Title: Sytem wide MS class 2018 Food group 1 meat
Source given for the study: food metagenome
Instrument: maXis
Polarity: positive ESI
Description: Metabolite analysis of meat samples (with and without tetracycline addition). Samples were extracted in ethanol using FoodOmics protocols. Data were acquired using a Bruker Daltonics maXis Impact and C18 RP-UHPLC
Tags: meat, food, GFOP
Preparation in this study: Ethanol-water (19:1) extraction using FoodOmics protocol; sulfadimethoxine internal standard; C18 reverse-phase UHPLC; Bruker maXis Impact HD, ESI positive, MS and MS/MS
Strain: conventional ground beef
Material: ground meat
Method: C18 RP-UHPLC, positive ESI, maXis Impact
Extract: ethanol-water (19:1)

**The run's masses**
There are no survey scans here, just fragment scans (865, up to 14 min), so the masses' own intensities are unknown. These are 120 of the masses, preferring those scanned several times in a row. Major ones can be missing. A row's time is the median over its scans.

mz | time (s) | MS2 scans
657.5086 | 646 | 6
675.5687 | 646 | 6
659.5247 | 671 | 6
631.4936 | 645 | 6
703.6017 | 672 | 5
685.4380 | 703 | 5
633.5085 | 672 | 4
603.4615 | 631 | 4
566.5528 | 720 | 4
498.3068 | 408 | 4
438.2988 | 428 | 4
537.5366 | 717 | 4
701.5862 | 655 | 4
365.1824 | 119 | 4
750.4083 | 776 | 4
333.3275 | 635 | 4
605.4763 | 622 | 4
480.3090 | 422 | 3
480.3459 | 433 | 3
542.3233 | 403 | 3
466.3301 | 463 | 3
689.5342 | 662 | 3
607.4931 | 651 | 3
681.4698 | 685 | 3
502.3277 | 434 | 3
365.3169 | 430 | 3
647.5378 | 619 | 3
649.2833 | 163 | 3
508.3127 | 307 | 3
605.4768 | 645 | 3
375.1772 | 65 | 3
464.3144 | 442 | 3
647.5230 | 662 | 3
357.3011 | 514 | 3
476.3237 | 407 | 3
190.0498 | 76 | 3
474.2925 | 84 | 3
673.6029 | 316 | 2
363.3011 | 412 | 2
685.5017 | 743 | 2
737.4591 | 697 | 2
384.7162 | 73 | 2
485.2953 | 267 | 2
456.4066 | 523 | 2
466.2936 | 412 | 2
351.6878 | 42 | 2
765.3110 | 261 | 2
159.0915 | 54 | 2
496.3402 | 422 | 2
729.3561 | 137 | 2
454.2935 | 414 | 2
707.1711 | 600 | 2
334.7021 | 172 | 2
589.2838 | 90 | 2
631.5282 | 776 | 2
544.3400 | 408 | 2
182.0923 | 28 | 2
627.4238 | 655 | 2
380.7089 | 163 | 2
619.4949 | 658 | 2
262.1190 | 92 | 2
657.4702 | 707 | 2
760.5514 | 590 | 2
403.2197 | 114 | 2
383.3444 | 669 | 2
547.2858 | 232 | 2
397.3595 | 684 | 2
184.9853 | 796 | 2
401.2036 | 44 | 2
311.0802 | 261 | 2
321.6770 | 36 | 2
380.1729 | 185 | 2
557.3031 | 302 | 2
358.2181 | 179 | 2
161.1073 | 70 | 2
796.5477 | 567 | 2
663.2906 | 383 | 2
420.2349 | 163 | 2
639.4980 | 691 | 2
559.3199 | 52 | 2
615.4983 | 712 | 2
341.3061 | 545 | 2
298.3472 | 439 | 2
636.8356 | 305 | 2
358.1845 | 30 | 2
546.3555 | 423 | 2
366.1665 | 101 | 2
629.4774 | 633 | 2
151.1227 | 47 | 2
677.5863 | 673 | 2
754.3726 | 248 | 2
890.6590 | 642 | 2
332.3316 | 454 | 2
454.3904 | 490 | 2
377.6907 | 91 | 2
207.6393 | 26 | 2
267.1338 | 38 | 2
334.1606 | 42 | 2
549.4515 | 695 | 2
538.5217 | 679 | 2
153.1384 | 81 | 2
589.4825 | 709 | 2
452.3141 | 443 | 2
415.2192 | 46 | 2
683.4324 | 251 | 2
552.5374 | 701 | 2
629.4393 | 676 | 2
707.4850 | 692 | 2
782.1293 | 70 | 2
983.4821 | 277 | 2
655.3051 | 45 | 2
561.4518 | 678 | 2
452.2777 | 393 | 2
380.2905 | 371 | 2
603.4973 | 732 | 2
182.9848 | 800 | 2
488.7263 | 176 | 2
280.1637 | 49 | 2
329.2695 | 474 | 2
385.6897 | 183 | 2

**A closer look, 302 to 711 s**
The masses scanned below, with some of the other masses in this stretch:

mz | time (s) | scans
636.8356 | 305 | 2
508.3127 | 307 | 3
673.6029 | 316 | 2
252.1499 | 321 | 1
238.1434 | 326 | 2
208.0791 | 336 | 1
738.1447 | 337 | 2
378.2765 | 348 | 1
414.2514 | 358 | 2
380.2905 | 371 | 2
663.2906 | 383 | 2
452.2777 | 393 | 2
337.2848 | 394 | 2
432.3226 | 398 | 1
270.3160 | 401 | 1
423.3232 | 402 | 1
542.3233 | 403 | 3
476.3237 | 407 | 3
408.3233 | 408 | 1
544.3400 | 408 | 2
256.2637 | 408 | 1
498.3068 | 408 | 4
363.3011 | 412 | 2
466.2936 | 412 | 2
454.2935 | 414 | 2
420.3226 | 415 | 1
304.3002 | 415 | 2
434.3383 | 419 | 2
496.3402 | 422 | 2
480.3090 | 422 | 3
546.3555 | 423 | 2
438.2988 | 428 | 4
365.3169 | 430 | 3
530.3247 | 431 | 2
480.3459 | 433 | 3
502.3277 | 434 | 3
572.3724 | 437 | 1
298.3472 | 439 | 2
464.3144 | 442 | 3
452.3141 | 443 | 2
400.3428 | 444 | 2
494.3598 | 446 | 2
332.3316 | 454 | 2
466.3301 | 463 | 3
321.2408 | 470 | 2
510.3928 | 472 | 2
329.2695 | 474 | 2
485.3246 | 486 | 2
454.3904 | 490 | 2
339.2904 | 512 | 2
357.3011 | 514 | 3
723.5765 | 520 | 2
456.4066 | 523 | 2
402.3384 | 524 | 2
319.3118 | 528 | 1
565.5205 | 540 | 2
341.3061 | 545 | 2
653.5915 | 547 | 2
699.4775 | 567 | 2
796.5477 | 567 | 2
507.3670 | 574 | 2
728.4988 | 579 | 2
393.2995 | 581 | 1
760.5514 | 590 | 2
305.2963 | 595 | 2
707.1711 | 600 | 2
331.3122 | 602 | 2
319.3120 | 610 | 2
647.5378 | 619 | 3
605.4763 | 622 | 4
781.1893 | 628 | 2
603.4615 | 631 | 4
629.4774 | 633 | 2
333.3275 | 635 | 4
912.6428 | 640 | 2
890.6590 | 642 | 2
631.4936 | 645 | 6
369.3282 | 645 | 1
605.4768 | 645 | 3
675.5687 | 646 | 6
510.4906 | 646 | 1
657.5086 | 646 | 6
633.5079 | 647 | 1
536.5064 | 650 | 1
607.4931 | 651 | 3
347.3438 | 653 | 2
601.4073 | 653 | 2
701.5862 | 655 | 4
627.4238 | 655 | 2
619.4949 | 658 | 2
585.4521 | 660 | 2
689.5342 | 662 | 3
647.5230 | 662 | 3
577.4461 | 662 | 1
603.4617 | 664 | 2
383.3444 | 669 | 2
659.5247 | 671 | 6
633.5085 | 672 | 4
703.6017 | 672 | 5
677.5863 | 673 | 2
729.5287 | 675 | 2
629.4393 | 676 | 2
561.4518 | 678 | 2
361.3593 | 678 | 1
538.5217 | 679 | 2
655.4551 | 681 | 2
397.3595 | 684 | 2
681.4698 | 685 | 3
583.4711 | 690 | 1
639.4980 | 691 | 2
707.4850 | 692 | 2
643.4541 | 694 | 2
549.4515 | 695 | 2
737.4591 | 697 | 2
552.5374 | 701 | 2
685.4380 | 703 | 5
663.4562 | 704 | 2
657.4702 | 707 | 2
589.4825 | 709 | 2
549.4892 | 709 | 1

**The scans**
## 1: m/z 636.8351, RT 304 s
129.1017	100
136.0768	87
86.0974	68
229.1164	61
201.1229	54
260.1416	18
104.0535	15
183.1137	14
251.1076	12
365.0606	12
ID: Low-mass fragments fit 136.0768 C8H10NO+, 86.0974 C5H12N+. Commonly read as 136.0768 (tyrosine immonium), 86.0974 (leucine or isoleucine immonium), though other structures fit.

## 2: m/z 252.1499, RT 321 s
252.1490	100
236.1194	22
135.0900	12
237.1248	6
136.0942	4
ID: Ion formula C16H18N3+; adduct and structure open.

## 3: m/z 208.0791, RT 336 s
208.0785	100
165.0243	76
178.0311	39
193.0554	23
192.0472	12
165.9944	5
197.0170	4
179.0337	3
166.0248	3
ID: Likely formula C11H13NOS ([M+H]+, ion C11H14NOS+).

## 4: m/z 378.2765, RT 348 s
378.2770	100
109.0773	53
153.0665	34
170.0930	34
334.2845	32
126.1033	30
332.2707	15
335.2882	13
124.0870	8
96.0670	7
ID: Losses from the precursor: CH2O2 to 332.2707. Likely formula C21H35N3O3 ([M+H]+, ion C21H36N3O3+). Likely class: Carboxylic acids and derivatives.

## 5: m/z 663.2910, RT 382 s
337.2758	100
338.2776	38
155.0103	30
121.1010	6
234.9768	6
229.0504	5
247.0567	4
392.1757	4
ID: Low-mass fragments fit 121.1010 C9H13+. Formula candidates: C33H49ClNaO10+, score 0.10.

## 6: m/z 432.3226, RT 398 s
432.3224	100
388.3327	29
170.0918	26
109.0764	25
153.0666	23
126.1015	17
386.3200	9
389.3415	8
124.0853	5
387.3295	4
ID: Likely formula C25H41N3O3 ([M+H]+, ion C25H42N3O3+). Likely class: Carboxylic acids and derivatives.

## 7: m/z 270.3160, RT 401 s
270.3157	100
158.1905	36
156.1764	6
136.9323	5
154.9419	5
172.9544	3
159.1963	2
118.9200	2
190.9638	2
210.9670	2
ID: Ion formula C18H40N+; adduct and structure open. Likely class: Organonitrogen compounds.
Structure candidates for C18H40N [M]+, most likely first:
0.17 Dimethyldioctylammonium, CCCCCCCC[N+](C)(C)CCCCCCCC
0.83 none of these

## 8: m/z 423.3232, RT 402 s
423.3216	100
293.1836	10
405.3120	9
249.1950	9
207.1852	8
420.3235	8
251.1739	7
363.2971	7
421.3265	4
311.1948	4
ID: Losses from the precursor: H2O to 405.3120.

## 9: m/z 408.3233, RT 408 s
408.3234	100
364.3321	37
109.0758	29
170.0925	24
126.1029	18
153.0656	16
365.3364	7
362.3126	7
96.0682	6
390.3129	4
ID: Likely formula C23H41N3O3 ([M+H]+, ion C23H42N3O3+). Likely class: Carboxylic acids and derivatives.
Structure candidates for C23H41N3O3 [M+H]+, most likely first:
0.22 CCCCCCCCCCCCCCCC(=O)NC(Cc1cncn1C)C(=O)O (in silico)
0.78 none of these

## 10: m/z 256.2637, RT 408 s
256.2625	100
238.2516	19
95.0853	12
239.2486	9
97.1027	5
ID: Likely formula C16H33NO ([M+H]+, ion C16H34NO+).

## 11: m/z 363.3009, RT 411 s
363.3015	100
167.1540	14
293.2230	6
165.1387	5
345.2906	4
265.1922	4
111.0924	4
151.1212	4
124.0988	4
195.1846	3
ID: Ion formula C22H39N2O2+; adduct and structure open.

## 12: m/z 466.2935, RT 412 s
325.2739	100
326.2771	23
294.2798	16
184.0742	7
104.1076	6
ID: Ion formula C22H45NO7P+; adduct and structure open.

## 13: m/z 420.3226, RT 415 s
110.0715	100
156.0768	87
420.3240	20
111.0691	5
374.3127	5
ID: A weak lead: FA 18:1 amide of histidine, C24H41N3O3, [M+H]+.

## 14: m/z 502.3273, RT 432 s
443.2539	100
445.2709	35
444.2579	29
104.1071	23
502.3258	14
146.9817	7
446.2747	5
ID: C24H50NO6P, [M+Na]+: LPC O-16:1 or an isomer (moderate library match). The chain is known only by its carbons and double bonds. Compound class: ether lysophosphatidylcholine.

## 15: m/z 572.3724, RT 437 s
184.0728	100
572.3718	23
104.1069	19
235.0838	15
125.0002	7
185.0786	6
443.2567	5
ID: A weak lead: LPC 22:4, C30H54NO7P, [M+H]+.

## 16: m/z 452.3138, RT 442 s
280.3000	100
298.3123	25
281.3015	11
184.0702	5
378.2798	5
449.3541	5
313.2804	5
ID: Likely the lipid LPE O-17:1 (C22H46NO6P, [M+H]+).

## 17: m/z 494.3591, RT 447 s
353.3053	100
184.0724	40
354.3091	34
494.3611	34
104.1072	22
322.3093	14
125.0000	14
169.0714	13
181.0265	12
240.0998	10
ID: A weak lead: LPC O-17:1, C25H52NO6P, [M+H]+.

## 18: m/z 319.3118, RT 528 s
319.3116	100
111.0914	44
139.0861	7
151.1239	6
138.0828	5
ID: Tentative composition C21H39N2+.

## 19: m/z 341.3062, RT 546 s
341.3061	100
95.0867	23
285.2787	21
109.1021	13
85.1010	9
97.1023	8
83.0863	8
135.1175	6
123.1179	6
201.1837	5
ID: Likely the lipid MG 18:0 (C21H42O4, [M+H-H2O]+).

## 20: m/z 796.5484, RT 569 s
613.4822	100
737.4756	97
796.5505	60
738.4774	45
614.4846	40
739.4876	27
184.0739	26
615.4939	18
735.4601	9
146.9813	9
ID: Losses from the precursor: C3H9N to 737.4756. A weak lead: PC 34:2;O, C42H80NO9P, [M+Na]+.

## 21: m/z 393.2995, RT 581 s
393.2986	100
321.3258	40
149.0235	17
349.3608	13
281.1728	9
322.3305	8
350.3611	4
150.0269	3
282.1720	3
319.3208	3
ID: Tentative composition C22H42NaO4+. A better scan would help confirm this.

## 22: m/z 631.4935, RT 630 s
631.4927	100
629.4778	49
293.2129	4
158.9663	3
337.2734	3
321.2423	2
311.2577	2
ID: Ion formula C37H68NaO6+; adduct and structure open. A better scan would help confirm this.

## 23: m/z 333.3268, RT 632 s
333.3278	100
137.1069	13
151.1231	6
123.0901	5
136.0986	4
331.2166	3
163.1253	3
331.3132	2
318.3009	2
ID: Tentative composition C22H41N2+.

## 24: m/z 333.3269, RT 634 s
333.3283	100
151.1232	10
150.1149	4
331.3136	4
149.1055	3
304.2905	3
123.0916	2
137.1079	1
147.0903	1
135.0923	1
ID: Tentative composition C22H41N2+.

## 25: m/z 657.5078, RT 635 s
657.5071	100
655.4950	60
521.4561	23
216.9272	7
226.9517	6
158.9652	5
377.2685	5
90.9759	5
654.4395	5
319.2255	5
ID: Tentative composition C39H70NaO6+.

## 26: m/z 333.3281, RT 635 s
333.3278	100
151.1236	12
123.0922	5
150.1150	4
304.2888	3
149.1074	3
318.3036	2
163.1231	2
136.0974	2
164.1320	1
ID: Tentative composition C22H41N2+. A better scan would help confirm this.

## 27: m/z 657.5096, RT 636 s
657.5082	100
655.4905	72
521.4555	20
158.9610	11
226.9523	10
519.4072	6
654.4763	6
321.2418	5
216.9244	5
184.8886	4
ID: Tentative composition C39H70NaO6+.

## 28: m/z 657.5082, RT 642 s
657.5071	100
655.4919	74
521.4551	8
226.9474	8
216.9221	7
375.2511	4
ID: Tentative composition C39H70NaO6+.

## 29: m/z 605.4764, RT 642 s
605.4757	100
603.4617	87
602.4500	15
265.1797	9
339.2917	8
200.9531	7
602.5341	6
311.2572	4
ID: Formula candidates: C35H66NaO6+, score 0.10.

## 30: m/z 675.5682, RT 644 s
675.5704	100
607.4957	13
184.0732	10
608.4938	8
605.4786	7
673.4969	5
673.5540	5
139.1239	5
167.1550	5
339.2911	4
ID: Low-mass fragments fit 167.1550 C10H19N2+, 139.1239 C8H15N2+.

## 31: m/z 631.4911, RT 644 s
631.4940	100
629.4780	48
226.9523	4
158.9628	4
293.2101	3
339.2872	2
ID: Ion formula C37H68NaO6+; adduct and structure open. A better scan would help confirm this.

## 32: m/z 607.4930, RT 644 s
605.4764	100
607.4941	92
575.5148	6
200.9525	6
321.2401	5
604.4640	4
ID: Formula candidates: C35H68NaO6+, score 0.09.

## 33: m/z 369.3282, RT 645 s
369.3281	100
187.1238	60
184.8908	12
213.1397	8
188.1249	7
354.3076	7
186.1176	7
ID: Formula candidates: C25H41N2+, score 0.22.

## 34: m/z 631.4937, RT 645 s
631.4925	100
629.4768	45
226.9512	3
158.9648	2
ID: Ion formula C37H68NaO6+; adduct and structure open. A better scan would help confirm this.

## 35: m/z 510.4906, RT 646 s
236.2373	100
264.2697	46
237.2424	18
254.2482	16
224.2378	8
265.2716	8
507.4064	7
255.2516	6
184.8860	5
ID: Likely the lipid Cer 32:1;O2 (C32H63NO3, [M+H]+).

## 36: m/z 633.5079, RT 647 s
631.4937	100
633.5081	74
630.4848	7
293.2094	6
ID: Tentative composition C37H70NaO6+.

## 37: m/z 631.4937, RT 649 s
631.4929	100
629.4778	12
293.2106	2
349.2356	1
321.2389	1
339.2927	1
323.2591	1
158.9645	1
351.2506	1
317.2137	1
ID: Tentative composition C37H68NaO6+. A better scan would help confirm this.

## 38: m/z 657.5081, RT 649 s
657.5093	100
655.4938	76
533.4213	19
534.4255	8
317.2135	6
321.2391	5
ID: Tentative composition C39H70NaO6+.

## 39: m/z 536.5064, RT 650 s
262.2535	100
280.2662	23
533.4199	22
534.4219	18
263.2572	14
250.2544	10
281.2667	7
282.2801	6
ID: Tentative composition C34H66NO3+. This spectrum alone may not be enough to confirm it.

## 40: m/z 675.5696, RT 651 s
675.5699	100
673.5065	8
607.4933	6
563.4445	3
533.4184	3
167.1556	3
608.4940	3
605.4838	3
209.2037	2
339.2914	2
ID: Low-mass fragments fit 167.1556 C10H19N2+.

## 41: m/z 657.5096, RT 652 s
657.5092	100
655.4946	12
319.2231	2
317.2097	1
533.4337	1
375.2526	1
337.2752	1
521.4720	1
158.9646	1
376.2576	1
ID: Ion formula C39H70NaO6+; adduct and structure open.

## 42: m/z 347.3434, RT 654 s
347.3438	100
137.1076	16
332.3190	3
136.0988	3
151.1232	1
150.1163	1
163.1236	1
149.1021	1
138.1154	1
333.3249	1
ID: Tentative composition C23H43N2+.

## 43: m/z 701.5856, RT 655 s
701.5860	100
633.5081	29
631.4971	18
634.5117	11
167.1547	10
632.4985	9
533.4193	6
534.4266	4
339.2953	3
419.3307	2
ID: Low-mass fragments fit 167.1547 C10H19N2+.

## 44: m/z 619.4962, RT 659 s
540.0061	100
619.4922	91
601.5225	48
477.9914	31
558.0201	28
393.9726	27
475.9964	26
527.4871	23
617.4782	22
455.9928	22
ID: No confident match or formula.

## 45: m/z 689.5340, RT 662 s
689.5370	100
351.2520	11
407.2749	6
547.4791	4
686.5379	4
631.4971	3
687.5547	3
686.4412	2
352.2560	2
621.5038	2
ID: Tentative composition C40H74NaO7+.

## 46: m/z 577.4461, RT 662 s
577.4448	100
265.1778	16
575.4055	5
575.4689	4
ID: Tentative composition C33H62NaO6+. A better scan would help confirm this.

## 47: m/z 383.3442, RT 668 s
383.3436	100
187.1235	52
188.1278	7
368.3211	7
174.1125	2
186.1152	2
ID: Tentative composition C26H43N2+.

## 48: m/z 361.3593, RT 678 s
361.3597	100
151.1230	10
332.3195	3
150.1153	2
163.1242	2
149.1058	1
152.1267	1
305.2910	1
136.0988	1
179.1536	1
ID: Low-mass fragments fit 151.1230 C9H15N2+. Formula candidates: C24H45N2+, score 0.69.

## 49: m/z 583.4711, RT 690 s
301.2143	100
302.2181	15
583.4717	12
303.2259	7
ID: Tentative composition C36H64NaO4+.

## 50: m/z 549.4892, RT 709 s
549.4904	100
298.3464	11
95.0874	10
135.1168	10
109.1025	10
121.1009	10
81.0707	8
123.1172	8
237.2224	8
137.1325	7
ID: Ion formula C35H65O4+; adduct and structure open.

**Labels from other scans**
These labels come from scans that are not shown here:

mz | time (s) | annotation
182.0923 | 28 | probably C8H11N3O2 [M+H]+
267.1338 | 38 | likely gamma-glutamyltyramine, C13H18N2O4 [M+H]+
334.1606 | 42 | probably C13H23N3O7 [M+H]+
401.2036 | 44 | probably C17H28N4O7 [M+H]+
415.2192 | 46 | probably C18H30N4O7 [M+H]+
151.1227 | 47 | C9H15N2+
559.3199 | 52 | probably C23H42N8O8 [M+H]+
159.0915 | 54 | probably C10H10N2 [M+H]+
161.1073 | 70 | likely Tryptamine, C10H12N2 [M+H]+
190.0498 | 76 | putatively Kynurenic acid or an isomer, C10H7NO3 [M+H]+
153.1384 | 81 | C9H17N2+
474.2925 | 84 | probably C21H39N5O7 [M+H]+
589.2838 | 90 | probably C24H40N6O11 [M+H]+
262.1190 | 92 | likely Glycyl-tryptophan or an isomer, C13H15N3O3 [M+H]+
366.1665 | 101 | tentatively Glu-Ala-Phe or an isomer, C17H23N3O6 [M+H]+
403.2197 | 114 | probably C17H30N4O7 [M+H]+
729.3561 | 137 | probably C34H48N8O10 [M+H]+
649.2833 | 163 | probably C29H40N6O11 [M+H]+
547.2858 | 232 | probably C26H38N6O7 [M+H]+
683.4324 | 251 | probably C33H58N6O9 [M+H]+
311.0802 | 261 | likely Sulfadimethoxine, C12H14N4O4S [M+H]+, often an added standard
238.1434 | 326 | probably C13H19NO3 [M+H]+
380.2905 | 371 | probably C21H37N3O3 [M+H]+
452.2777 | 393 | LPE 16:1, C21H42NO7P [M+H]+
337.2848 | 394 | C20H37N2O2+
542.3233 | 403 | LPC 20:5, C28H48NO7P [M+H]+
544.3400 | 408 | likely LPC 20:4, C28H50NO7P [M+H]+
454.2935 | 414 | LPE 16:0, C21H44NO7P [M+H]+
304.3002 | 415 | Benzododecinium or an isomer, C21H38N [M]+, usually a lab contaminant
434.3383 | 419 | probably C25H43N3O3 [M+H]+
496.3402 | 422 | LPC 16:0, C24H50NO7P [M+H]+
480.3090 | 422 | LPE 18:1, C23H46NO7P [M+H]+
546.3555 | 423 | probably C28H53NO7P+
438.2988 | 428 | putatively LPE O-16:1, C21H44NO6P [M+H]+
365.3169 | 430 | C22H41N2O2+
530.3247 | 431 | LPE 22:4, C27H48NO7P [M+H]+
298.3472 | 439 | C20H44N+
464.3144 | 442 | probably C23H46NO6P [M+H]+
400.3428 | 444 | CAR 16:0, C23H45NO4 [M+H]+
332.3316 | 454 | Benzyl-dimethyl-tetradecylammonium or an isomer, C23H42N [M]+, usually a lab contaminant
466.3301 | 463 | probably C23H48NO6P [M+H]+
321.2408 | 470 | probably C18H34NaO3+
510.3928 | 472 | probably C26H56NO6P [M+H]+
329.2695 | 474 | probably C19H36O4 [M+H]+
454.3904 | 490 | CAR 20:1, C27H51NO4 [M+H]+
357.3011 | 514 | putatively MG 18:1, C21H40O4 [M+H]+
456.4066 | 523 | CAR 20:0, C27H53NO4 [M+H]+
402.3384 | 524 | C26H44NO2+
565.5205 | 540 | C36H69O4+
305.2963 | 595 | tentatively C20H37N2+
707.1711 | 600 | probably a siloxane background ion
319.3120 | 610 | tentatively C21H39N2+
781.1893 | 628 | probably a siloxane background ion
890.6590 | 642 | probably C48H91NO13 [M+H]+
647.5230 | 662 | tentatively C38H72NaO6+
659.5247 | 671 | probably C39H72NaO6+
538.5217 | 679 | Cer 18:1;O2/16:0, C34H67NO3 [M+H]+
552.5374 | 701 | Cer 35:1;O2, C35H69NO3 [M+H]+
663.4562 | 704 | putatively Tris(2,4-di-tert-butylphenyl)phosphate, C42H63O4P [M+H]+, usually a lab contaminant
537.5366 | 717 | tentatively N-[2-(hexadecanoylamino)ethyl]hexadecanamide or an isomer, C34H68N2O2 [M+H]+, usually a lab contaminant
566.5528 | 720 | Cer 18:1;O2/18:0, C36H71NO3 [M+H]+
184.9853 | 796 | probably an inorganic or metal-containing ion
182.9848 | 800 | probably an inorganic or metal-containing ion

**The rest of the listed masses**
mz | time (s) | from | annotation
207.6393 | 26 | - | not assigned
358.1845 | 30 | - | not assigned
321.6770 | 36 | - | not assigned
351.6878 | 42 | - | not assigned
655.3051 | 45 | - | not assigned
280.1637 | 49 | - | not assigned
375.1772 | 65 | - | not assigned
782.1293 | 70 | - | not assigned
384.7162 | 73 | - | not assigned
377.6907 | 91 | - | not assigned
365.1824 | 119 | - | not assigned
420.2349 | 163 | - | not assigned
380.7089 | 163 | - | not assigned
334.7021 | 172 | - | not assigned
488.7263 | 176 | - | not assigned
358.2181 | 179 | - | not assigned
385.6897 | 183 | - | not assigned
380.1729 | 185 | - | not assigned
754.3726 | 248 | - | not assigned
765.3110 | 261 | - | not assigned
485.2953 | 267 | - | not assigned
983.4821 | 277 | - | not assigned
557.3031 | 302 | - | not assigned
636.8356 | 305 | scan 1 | not assigned
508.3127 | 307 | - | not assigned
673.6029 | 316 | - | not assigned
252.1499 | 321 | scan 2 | C16H18N3+
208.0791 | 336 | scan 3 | probably C11H13NOS [M+H]+
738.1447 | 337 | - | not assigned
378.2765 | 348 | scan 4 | probably C21H35N3O3 [M+H]+
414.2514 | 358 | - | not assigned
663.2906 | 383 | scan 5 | not assigned
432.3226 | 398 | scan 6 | probably C25H41N3O3 [M+H]+
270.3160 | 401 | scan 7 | C18H40N+
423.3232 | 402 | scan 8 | not assigned
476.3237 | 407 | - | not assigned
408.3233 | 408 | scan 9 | probably C23H41N3O3 [M+H]+
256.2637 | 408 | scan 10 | probably C16H33NO [M+H]+
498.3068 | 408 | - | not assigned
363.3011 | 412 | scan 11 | C22H39N2O2+
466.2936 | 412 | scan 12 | C22H45NO7P+
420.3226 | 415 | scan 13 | tentatively FA 18:1 amide of histidine, C24H41N3O3 [M+H]+
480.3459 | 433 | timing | probably [M+H]+ of the molecule that gives 502.3277 (tentatively LPC O-16:1 or an isomer)
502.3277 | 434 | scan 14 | tentatively LPC O-16:1 or an isomer, C24H50NO6P [M+Na]+
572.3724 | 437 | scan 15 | tentatively LPC 22:4, C30H54NO7P [M+H]+
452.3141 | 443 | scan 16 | likely LPE O-17:1, C22H46NO6P [M+H]+
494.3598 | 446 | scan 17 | tentatively LPC O-17:1, C25H52NO6P [M+H]+
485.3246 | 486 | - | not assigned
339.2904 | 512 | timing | probably [M+H-H2O]+ of the molecule that gives 357.3011 (putatively MG 18:1)
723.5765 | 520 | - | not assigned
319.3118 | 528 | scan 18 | tentatively C21H39N2+
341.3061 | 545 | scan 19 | likely MG 18:0, C21H42O4 [M+H-H2O]+
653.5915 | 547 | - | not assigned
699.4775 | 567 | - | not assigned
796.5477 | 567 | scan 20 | tentatively PC 34:2;O, C42H80NO9P [M+Na]+
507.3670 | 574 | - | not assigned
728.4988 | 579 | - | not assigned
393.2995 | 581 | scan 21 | tentatively C22H42NaO4+
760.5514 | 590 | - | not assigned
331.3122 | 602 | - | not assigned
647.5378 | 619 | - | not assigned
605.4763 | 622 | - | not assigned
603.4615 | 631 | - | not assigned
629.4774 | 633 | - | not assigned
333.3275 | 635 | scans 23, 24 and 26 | tentatively C22H41N2+
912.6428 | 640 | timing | probably [M+Na]+ of the molecule that gives 890.6590 (C48H91NO13)
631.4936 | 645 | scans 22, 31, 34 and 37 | probably C37H68NaO6+
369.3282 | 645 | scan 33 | not assigned
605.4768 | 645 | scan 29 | not assigned
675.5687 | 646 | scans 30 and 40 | not assigned
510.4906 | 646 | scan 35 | likely Cer 32:1;O2, C32H63NO3 [M+H]+
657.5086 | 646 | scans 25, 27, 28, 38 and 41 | tentatively C39H70NaO6+
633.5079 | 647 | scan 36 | tentatively C37H70NaO6+
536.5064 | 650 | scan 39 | tentatively C34H66NO3+
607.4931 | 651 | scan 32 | not assigned
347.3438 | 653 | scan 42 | tentatively C23H43N2+
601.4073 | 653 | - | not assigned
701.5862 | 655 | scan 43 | not assigned
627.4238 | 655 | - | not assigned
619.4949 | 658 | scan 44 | not assigned
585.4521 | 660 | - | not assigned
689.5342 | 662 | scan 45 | tentatively C40H74NaO7+
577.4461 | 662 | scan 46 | tentatively C33H62NaO6+
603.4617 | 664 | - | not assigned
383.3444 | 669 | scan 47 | tentatively C26H43N2+
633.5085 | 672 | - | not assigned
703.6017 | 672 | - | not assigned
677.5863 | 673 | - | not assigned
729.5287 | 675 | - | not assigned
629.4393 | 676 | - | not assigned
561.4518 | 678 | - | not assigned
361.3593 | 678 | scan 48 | not assigned
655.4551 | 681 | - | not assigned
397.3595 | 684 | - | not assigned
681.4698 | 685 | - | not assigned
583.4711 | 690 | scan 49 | tentatively C36H64NaO4+
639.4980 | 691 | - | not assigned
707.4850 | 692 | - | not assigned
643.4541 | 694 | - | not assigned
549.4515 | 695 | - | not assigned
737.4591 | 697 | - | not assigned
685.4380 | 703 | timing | probably [M+Na]+ of the molecule that gives 663.4562 (putatively Tris(2,4-di-tert-butylphenyl)phosphate), usually a lab contaminant
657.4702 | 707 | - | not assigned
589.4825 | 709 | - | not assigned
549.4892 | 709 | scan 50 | C35H65O4+
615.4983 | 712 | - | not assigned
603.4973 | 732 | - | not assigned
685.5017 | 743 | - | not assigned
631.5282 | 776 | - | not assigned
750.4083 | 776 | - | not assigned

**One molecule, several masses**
- At 434 s, 2 masses probably come from one molecule, tentatively LPC O-16:1 or an isomer (C24H50NO6P): 502.3277 [M+Na]+ and 480.3459 [M+H]+.
- At 514 s, 2 masses probably come from one molecule, putatively MG 18:1 (C21H40O4): 357.3011 [M+H]+ and 339.2904 [M+H-H2O]+.
- At 642 s, 2 masses probably come from one molecule, C48H91NO13: 890.6590 [M+H]+ and 912.6428 [M+Na]+.
- At 704 s, 2 masses probably come from one molecule, putatively Tris(2,4-di-tert-butylphenyl)phosphate (C42H63O4P), usually a lab contaminant: 663.4562 [M+H]+ and 685.4380 [M+Na]+.